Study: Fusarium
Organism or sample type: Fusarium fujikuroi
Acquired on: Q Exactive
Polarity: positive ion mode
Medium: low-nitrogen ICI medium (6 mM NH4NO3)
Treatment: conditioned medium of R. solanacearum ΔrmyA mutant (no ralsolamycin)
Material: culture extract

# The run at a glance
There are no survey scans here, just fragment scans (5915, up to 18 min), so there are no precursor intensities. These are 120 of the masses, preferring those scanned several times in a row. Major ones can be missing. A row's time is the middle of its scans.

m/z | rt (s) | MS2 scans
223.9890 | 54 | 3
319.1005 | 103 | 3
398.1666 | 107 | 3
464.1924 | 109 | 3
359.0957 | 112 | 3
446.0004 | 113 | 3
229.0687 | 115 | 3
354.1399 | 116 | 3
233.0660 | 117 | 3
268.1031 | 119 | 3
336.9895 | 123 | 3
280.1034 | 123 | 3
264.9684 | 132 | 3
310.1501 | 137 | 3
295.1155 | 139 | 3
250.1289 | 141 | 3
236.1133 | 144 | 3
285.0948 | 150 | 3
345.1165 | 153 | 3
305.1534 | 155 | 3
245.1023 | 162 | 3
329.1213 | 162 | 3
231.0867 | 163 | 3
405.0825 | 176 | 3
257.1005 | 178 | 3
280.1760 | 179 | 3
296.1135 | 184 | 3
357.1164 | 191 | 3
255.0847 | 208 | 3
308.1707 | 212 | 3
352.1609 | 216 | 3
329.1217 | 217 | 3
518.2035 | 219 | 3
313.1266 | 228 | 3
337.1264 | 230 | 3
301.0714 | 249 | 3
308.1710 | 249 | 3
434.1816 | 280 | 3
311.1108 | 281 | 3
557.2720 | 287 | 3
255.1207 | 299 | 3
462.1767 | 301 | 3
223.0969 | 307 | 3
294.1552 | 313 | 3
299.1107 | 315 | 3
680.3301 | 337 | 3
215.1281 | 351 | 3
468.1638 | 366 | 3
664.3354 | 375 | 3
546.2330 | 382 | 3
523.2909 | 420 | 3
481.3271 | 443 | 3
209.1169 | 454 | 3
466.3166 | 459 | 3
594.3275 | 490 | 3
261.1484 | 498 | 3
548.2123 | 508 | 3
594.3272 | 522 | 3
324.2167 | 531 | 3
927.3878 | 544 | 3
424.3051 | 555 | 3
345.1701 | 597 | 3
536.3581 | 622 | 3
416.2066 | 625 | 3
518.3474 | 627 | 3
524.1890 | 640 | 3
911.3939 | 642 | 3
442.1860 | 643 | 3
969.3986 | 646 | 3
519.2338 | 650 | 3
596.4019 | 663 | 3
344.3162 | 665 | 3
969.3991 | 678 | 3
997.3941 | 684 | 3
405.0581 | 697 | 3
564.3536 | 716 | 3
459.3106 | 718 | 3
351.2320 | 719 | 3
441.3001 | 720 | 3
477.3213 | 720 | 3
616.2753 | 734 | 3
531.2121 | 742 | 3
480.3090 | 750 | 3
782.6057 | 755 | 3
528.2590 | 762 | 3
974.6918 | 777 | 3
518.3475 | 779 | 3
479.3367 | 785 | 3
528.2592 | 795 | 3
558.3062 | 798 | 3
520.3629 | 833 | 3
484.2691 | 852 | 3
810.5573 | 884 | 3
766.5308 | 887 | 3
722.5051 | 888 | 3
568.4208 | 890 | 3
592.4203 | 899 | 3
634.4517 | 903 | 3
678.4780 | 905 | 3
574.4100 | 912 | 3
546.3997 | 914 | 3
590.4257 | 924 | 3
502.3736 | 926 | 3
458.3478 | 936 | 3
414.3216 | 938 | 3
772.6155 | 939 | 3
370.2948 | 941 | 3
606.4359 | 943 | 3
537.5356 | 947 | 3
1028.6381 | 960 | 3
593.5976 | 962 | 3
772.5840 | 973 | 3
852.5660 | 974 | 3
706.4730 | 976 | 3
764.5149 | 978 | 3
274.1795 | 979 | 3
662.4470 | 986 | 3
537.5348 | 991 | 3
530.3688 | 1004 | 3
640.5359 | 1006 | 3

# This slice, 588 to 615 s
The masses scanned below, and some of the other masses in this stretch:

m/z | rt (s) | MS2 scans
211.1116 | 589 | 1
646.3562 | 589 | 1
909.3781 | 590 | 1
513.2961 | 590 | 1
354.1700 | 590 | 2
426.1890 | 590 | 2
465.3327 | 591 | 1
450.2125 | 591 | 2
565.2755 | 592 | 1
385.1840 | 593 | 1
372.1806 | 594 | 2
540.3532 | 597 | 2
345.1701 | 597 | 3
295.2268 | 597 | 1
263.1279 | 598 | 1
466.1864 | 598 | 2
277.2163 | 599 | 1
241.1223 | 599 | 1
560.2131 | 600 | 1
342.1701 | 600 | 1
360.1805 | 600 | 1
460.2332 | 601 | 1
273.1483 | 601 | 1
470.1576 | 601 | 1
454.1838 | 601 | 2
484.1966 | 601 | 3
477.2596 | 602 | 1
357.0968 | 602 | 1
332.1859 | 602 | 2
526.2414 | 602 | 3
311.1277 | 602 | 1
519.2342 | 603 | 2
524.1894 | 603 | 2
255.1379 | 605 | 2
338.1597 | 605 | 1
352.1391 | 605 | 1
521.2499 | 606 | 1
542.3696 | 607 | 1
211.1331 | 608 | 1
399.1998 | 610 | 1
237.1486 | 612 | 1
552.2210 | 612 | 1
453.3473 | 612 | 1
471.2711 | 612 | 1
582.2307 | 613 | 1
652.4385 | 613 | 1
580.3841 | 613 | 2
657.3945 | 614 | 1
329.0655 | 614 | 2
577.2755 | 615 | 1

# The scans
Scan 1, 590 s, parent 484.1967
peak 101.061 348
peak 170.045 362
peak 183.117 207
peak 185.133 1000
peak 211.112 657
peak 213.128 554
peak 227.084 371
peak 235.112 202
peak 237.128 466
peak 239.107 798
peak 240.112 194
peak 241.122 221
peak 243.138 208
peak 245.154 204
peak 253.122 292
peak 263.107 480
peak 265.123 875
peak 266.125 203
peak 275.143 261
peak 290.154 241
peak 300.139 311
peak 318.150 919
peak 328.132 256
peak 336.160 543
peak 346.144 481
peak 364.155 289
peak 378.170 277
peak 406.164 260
Ion C26H30NO8+, likely [M+H]+ of C26H29NO8; structure open. Estimated probability 0.92.
Annotated peaks:
- 101.061: C5H9O2+
- 170.045: C7H8NO4+
- 183.117: C14H15+
- 185.133: C14H17+
- 211.112: C15H15O+
- 213.128: C15H17O+
- 235.112: C17H15O+
- 237.128: C17H17O+
- 239.107: C16H15O2+
- 241.122: C16H17O2+
- 245.154: C16H21O2+
- 263.107: C18H15O2+
- 265.123: C18H17O2+
- 275.143: C20H19O+
- 290.154: C20H20NO+
- 300.139: C21H18NO+
- 318.150: C21H20NO2+
- 328.132: C19H20O5+•
- 336.160: C21H22NO3+
- 346.144: C22H20NO3+
- 364.155: C22H22NO4+
- 378.170: C23H24NO4+
- 406.164: C21H26O8+•

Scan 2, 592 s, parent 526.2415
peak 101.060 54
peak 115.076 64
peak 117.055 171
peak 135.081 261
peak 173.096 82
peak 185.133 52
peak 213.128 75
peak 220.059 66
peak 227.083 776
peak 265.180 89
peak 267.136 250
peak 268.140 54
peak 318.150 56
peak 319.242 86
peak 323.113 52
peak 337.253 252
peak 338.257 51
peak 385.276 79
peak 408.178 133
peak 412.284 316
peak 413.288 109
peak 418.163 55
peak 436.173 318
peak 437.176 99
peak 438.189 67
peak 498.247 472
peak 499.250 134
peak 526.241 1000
Ion C27H37NNaO8+, likely [M+Na]+ of C27H37NO8; structure open. This ion alone may not settle the call. Estimated probability 0.86.
Annotated peaks:
- 101.060: C5H9O2+
- 115.076: C6H11O2+
- 117.055: C5H9O3+
- 135.081: C9H11O+
- 173.096: C12H13O+
- 185.133: C14H17+
- 213.128: C15H17O+
- 220.059: C9H11NNaO4+
- 265.180: C16H25O3+
- 267.136: C16H20NaO2+
- 323.113: C16H19O7+
- 385.276: C25H37O3+
- 436.173: C23H27NNaO6+ (loss of C4H10O2)
- 438.189: C23H29NNaO6+ (loss of C4H8O2)
- 498.247: C26H37NNaO7+ (loss of CO)
- 526.241: C27H37NNaO8+ (precursor)

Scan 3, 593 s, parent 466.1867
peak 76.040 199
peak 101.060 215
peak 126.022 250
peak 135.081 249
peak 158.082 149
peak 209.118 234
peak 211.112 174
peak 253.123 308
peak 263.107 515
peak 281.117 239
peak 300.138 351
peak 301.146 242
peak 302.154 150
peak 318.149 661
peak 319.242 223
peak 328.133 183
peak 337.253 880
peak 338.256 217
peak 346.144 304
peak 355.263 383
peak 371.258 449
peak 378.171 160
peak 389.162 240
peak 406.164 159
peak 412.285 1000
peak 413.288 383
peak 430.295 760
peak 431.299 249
By mass alone: 158.082 C7H12NO3+, 135.081 C9H11O+, 101.060 C5H9O2+.

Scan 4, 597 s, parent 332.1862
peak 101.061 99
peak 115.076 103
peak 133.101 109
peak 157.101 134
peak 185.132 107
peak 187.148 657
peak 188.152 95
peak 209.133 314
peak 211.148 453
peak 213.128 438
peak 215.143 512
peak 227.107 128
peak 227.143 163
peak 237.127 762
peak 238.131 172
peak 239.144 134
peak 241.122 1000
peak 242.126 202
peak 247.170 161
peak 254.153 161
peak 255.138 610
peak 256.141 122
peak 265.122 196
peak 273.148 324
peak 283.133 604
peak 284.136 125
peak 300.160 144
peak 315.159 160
Best ion formula, uncertain: C19H26NO4+. Estimated probability 0.65.
Annotated peaks:
- 101.061: C5H9O2+
- 115.076: C6H11O2+
- 133.101: C10H13+
- 157.101: C12H13+
- 185.132: C14H17+
- 187.148: C14H19+
- 209.133: C16H17+
- 211.148: C16H19+
- 213.128: C15H17O+
- 215.143: C15H19O+
- 227.107: C15H15O2+
- 237.127: C17H17O+
- 239.144: C17H19O+ (loss of C2H7NO3)
- 241.122: C16H17O2+ (loss of C3H9NO2)
- 247.170: C16H23O2+ (loss of C3H3NO2)
- 254.153: C14H22O4+•
- 273.148: C17H21O3+ (loss of C2H5NO)
- 283.133: C18H19O3+
- 300.160: C18H22NO3+ (loss of CH4O)

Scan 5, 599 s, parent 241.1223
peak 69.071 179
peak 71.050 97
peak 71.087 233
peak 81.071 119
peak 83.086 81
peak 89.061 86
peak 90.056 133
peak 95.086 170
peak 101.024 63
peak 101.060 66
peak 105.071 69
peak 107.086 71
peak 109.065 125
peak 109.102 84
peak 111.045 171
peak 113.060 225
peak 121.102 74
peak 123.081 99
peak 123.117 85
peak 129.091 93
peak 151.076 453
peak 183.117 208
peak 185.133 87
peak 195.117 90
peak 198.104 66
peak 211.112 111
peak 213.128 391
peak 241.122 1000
Best ion formula, uncertain: C16H17O2+. Estimated probability 0.77.
Annotated peaks:
- 69.071: C5H9+
- 71.050: C4H7O+
- 71.087: C5H11+
- 81.071: C6H9+
- 83.086: C6H11+
- 95.086: C7H11+
- 101.060: C5H9O2+
- 105.071: C8H9+
- 107.086: C8H11+
- 109.065: C7H9O+
- 109.102: C8H13+
- 111.045: C6H7O2+
- 113.060: C6H9O2+
- 121.102: C9H13+
- 123.081: C8H11O+
- 151.076: C9H11O2+ (loss of C7H6)
- 183.117: C14H15+ (loss of C2H2O2)
- 185.133: C14H17+ (loss of C2O2)
- 195.117: C15H15+ (loss of CH2O2)
- 198.104: C14H14O+•
- 211.112: C15H15O+ (loss of CH2O)
- 213.128: C15H17O+ (loss of CO)
- 241.122: C16H17O2+ (precursor)

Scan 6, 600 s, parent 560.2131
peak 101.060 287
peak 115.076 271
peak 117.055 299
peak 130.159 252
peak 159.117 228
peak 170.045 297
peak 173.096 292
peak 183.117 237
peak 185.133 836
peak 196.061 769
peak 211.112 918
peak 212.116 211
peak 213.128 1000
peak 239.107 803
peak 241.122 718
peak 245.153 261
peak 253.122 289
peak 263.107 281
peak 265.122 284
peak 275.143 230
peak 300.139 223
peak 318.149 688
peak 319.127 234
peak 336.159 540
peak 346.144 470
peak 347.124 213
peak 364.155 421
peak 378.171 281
Formula candidates: C28H34NO11+, score 0.63. If C28H34NO11+: peaks explained: 378.171 C23H24NO4+, 364.155 C22H22NO4+, 346.144 C22H20NO3+, 336.159 C21H22NO3+, 318.149 C21H20NO2+, 300.139 C21H18NO+, 263.107 C18H15O2+, 245.153 C16H21O2+, 241.122 C16H17O2+, 239.107 C16H15O2+, 213.128 C15H17O+, 211.112 C15H15O+, 196.061 C9H10NO4+, 185.133 C14H17+, 183.117 C14H15+, 173.096 C12H13O+, 170.045 C7H8NO4+, 159.117 C12H15+, 130.159 C8H20N+, 117.055 C5H9O3+, 115.076 C6H11O2+, 101.060 C5H9O2+.

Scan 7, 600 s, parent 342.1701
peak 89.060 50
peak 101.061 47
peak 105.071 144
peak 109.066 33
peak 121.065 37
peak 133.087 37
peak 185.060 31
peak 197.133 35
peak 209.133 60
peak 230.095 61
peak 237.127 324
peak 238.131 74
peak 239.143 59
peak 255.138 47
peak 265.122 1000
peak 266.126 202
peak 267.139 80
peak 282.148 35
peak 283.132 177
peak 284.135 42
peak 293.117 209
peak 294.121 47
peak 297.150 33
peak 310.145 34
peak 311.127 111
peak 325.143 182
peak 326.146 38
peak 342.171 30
Ion formula C20H24NO4+; adduct and structure open. Estimated probability 0.98.
Annotated peaks:
- 101.061: C5H9O2+
- 105.071: C8H9+
- 209.133: C16H17+
- 237.127: C17H17O+
- 239.143: C17H19O+
- 265.122: C18H17O2+ (loss of C2H7NO2)
- 267.139: C18H19O2+ (loss of C2H5NO2)
- 293.117: C19H17O3+
- 325.143: C20H21O4+ (loss of NH3)
- 342.171: C20H24NO4+ (precursor)

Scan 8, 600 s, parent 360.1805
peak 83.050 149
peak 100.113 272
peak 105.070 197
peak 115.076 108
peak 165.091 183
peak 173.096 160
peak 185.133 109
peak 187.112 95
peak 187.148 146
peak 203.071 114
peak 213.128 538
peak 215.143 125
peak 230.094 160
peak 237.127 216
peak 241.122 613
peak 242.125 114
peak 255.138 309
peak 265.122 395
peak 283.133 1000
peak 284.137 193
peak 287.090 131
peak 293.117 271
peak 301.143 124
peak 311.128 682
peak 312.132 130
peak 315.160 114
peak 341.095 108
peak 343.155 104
Ion formula C20H26NO5+; adduct and structure open. Estimated probability 0.98.
Annotated peaks:
- 83.050: C5H7O+
- 105.070: C8H9+
- 115.076: C6H11O2+
- 165.091: C10H13O2+
- 173.096: C12H13O+
- 185.133: C14H17+
- 187.112: C13H15O+
- 187.148: C14H19+
- 203.071: C12H11O3+
- 213.128: C15H17O+
- 215.143: C15H19O+
- 237.127: C17H17O+
- 255.138: C17H19O2+
- 265.122: C18H17O2+
- 283.133: C18H19O3+ (loss of C2H7NO2)
- 293.117: C19H17O3+
- 301.143: C18H21O4+ (loss of C2H5NO)
- 311.128: C19H19O4+
- 315.160: C19H23O4+ (loss of CH3NO)
- 343.155: C20H23O5+ (loss of NH3)

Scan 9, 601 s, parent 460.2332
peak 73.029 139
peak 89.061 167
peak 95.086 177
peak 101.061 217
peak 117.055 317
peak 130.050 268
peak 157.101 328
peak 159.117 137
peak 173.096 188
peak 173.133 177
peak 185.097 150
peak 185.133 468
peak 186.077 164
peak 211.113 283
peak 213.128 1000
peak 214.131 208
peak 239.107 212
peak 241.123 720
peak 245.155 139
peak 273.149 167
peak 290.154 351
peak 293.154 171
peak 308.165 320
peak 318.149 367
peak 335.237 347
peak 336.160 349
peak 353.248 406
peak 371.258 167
Tentatively Lankacidin C, CC(=O)C(=O)NC1C=C(C)C=CC(O)CC=C(C)C=CC(O)CC2OC(=O)C1(C)C(=O)C2C or a related isomer (C25H33NO7, [M+H]+). Estimated probability 0.58.
Candidates for C25H33NO7 [M+H]+, with the chance of each:
- 43% Lankacidin C, CC(=O)C(=O)NC1C=C(C)C=CC(O)CC=C(C)C=CC(O)CC2OC(=O)C1(C)C(=O)C2C
- 57% something else
Annotated peaks:
- 73.029: C3H5O2+
- 95.086: C7H11+
- 101.061: C5H9O2+
- 117.055: C5H9O3+
- 130.050: C5H8NO3+
- 157.101: C12H13+
- 159.117: C12H15+
- 173.096: C12H13O+
- 173.133: C13H17+
- 185.097: C13H13O+
- 185.133: C14H17+
- 186.077: C8H12NO4+
- 211.113: C15H15O+
- 213.128: C15H17O+
- 239.107: C16H15O2+
- 241.123: C16H17O2+
- 245.155: C16H21O2+
- 273.149: C17H21O3+
- 293.154: C20H21O2+
- 308.165: C20H22NO2+
- 335.237: C24H31O+
- 353.248: C24H33O2+

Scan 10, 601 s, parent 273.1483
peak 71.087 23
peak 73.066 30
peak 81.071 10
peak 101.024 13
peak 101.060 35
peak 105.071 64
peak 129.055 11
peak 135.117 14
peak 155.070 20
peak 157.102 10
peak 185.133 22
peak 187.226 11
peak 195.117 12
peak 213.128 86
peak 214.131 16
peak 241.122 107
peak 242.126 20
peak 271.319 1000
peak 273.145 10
Best ion formula, uncertain: C17H21O3+. The call may need more than this one scan. Some main peaks are unassigned, so the spectrum may be mixed.

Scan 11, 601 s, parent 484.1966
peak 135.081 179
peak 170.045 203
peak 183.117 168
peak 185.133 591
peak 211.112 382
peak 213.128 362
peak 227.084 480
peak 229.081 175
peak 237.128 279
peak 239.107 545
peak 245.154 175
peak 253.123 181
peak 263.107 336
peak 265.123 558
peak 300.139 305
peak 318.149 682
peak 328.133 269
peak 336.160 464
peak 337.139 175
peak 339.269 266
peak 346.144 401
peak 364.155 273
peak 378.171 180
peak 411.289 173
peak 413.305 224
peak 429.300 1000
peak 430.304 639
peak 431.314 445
Ion C26H30NO8+, likely [M+H]+ of C26H29NO8; structure open. Estimated probability 0.83.
Annotated peaks:
- 135.081: C9H11O+
- 170.045: C7H8NO4+
- 183.117: C14H15+
- 185.133: C14H17+
- 211.112: C15H15O+
- 213.128: C15H17O+
- 237.128: C17H17O+
- 239.107: C16H15O2+
- 245.154: C16H21O2+
- 253.123: C17H17O2+
- 263.107: C18H15O2+
- 265.123: C18H17O2+
- 300.139: C21H18NO+
- 318.149: C21H20NO2+
- 328.133: C19H20O5+•
- 336.160: C21H22NO3+
- 346.144: C22H20NO3+
- 364.155: C22H22NO4+
- 378.171: C23H24NO4+

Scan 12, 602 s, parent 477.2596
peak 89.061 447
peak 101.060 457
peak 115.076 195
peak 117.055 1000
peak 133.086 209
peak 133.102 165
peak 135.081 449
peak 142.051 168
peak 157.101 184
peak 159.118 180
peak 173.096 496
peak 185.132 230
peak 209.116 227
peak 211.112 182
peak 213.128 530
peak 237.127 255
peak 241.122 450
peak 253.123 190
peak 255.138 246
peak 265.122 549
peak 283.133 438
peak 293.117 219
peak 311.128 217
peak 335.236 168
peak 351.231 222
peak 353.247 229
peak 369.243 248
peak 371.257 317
Appears at about the same time as scan 9, and together they fit one molecule, C25H33NO7, as [M+H]+ there and [M+NH4]+ here. Going by this scan only: By mass alone: 159.118 C12H15+, 157.101 C12H13+, 142.051 C6H8NO3+, 135.081 C9H11O+, 133.102 C10H13+, 133.086 C6H13O3+, 117.055 C5H9O3+, 115.076 C6H11O2+, 101.060 C5H9O2+, 89.061 C4H9O2+. Possible markers: 133.086 (polyethylene glycol unit), 89.061 (polyethylene glycol unit).

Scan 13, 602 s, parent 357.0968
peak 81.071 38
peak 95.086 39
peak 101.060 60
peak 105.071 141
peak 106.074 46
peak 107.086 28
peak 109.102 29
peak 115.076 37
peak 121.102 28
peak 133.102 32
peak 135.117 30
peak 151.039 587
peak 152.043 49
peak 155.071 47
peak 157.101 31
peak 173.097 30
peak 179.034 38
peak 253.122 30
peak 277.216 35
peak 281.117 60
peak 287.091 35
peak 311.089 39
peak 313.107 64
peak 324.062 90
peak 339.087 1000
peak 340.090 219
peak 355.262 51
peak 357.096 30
Ion C19H17O7+, likely [M+H]+ of C19H16O7; structure open. Estimated probability 0.84.
Annotated peaks:
- 101.060: C5H9O2+
- 105.071: C8H9+
- 151.039: C8H7O3+
- 155.071: C8H11O3+
- 313.107: C18H17O5+ (loss of CO2)
- 339.087: C19H15O6+ (loss of H2O)
- 357.096: C19H17O7+ (precursor)

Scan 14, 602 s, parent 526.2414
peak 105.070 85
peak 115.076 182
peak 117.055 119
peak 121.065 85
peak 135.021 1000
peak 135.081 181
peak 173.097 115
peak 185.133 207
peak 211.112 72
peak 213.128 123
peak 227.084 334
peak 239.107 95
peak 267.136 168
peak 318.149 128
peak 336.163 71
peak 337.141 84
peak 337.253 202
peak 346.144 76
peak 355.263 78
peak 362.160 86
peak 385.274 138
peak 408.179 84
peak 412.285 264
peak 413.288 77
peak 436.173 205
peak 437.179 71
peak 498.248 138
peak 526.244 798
Ion C27H37NNaO8+, likely [M+Na]+ of C27H37NO8; structure open. This ion alone may not settle the call. Estimated probability 0.85.
Annotated peaks:
- 105.070: C8H9+
- 115.076: C6H11O2+
- 117.055: C5H9O3+
- 121.065: C8H9O+
- 135.081: C9H11O+
- 173.097: C12H13O+
- 185.133: C14H17+
- 211.112: C15H15O+
- 213.128: C15H17O+
- 239.107: C16H15O2+
- 267.136: C16H20NaO2+
- 336.163: C12H27NNaO8+
- 337.141: C19H22NaO4+
- 346.144: C20H21NNaO3+
- 385.274: C25H37O3+
- 408.179: C22H27NNaO5+
- 436.173: C23H27NNaO6+ (loss of C4H10O2)
- 498.248: C26H37NNaO7+ (loss of CO)
- 526.244: C27H37NNaO8+ (precursor)

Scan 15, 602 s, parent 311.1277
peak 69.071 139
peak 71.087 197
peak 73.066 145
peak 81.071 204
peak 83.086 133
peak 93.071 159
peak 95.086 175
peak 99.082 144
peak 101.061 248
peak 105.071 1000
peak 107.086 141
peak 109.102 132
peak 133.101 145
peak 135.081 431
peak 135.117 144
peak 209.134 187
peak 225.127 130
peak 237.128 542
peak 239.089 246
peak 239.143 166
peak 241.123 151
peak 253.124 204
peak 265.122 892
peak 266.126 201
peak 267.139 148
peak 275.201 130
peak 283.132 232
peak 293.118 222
Ion formula C19H19O4+; adduct and structure open. Estimated probability 0.99.
Annotated peaks:
- 69.071: C5H9+
- 71.087: C5H11+
- 73.066: C4H9O+
- 81.071: C6H9+
- 83.086: C6H11+
- 93.071: C7H9+
- 95.086: C7H11+
- 99.082: C6H11O+
- 101.061: C5H9O2+
- 105.071: C8H9+
- 107.086: C8H11+
- 109.102: C8H13+
- 133.101: C10H13+
- 135.081: C9H11O+
- 209.134: C16H17+
- 225.127: C16H17O+ (loss of C3H2O3)
- 237.128: C17H17O+ (loss of C2H2O3)
- 239.143: C17H19O+ (loss of C2O3)
- 241.123: C16H17O2+ (loss of C3H2O2)
- 253.124: C17H17O2+ (loss of C2H2O2)
- 265.122: C18H17O2+ (loss of CH2O2)
- 267.139: C18H19O2+ (loss of CO2)
- 293.118: C19H17O3+ (loss of H2O)

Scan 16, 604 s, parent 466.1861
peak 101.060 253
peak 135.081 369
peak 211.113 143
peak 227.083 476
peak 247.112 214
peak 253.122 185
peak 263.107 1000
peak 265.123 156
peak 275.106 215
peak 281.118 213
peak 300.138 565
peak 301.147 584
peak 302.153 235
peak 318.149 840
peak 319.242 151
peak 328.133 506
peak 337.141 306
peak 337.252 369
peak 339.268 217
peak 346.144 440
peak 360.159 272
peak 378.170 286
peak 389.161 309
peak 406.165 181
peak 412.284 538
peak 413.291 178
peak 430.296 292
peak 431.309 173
Best ion formula, uncertain: C26H28NO7+. This ion alone may not settle the call. Estimated probability 0.86.
Annotated peaks:
- 101.060: C5H9O2+
- 135.081: C9H11O+
- 211.113: C15H15O+
- 247.112: C18H15O+
- 253.122: C17H17O2+
- 263.107: C18H15O2+
- 265.123: C18H17O2+
- 281.118: C18H17O3+
- 300.138: C21H18NO+
- 301.147: C21H19NO+•
- 318.149: C21H20NO2+
- 328.133: C22H18NO2+
- 346.144: C22H20NO3+
- 360.159: C23H22NO3+
- 378.170: C23H24NO4+ (loss of C3H4O3)
- 389.161: C21H25O7+ (loss of C5H3N)
- 406.165: C24H24NO5+ (loss of C2H4O2)

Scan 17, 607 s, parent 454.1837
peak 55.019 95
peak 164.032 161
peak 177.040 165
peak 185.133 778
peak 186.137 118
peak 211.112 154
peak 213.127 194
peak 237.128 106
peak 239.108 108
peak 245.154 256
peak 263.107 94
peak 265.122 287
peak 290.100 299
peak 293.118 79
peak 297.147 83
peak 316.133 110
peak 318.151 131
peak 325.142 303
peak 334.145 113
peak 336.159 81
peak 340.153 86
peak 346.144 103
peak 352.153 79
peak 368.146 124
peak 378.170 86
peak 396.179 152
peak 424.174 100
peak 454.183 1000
Likely calcium adduct ion: CaC17H33N3O7Na+. Estimated probability 0.61.

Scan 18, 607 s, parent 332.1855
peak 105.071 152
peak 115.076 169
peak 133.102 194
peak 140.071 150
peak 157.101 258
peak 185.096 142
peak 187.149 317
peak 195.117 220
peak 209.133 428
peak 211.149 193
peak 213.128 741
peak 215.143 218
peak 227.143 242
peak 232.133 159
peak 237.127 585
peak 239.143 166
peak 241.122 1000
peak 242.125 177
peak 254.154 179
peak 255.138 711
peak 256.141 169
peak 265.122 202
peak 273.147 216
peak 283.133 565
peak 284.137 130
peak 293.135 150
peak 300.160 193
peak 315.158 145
Best ion formula, uncertain: C19H26NO4+. Estimated probability 0.65.
Annotated peaks:
- 105.071: C8H9+
- 115.076: C6H11O2+
- 133.102: C10H13+
- 140.071: C7H10NO2+
- 157.101: C12H13+
- 185.096: C13H13O+
- 187.149: C14H19+
- 195.117: C15H15+
- 209.133: C16H17+
- 211.149: C16H19+
- 213.128: C15H17O+
- 215.143: C15H19O+
- 227.143: C16H19O+
- 237.127: C17H17O+
- 239.143: C17H19O+ (loss of C2H7NO3)
- 241.122: C16H17O2+ (loss of C3H9NO2)
- 254.154: C17H20NO+ (loss of C2H6O3)
- 265.122: C18H17O2+
- 283.133: C18H19O3+
- 300.160: C18H22NO3+ (loss of CH4O)

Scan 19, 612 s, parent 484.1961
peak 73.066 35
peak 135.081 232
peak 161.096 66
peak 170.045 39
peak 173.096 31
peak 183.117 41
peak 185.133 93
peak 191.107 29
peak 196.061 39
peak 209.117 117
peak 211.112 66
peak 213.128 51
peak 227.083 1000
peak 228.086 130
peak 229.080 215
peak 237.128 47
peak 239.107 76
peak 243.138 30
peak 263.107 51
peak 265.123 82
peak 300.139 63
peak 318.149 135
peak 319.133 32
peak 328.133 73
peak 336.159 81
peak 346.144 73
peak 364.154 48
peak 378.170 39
Ion formula C26H30NO8+; adduct and structure open. This scan alone may not settle the call.

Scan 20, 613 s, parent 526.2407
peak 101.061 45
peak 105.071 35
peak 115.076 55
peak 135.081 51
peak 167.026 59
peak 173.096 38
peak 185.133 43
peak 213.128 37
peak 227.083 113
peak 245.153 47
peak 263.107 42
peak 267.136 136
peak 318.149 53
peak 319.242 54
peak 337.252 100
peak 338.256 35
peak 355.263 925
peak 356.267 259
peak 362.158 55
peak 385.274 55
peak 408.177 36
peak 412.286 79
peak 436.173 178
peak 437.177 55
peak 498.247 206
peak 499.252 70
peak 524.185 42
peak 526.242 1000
Ion formula C27H37NNaO8+; adduct and structure open. This ion alone may not settle the call.

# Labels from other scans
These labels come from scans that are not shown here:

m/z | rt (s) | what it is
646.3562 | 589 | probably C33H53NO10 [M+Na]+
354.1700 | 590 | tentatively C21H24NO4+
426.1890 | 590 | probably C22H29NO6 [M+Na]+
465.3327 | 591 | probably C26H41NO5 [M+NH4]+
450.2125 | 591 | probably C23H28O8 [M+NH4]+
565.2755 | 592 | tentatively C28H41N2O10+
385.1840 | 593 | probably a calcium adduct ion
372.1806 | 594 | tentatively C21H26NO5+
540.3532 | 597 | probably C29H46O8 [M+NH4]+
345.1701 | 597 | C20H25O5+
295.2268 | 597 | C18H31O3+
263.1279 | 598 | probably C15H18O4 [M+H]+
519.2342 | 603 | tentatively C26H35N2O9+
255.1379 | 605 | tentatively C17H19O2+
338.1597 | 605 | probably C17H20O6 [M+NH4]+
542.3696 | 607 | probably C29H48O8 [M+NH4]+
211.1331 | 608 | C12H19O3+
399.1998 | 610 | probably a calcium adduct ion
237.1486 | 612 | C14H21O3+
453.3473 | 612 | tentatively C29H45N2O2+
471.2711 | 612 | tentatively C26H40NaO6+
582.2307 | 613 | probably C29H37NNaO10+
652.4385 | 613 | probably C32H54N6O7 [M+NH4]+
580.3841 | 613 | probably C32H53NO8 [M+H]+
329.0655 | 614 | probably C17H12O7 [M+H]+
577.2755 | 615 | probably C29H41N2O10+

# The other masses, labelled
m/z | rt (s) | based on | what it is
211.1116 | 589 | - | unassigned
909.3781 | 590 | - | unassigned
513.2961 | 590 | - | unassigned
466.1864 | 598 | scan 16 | tentatively C26H28NO7+
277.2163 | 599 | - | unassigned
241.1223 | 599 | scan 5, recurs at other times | tentatively C16H17O2+ (perhaps background, or a peak's tail)
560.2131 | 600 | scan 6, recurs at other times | unassigned (perhaps background, or a peak's tail)
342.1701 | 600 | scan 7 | C20H24NO4+
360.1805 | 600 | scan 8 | C20H26NO5+
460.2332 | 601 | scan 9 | tentatively Lankacidin C or an isomer, C25H33NO7 [M+H]+
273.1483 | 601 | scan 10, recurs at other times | tentatively C17H21O3+ (the spectrum may be mixed) (perhaps background, or a peak's tail)
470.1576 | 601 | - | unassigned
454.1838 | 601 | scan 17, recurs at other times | probably a calcium adduct ion (perhaps background, or a peak's tail)
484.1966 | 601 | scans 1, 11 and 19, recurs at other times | probably C26H29NO8 [M+H]+ (perhaps background, or a peak's tail)
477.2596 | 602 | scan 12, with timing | probably [M+NH4]+ of the molecule that gives 460.2332 (tentatively Lankacidin C or an isomer)
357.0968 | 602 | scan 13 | probably C19H16O7 [M+H]+
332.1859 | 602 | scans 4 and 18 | tentatively C19H26NO4+
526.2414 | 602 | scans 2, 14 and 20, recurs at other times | probably C27H37NO8 [M+Na]+ (perhaps background, or a peak's tail)
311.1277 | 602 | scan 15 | C19H19O4+
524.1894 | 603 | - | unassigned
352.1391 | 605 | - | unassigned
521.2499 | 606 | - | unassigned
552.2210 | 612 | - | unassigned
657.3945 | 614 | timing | probably [M+Na]+ of the molecule that gives 652.4385 (C32H54N6O7)

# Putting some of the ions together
- At 601 s, 2 masses probably come from one molecule, tentatively Lankacidin C or an isomer (C25H33NO7): 460.2332 [M+H]+ and 477.2596 [M+NH4]+.
- At 613 s, 2 masses probably come from one molecule, C32H54N6O7: 652.4385 [M+NH4]+ and 657.3945 [M+Na]+.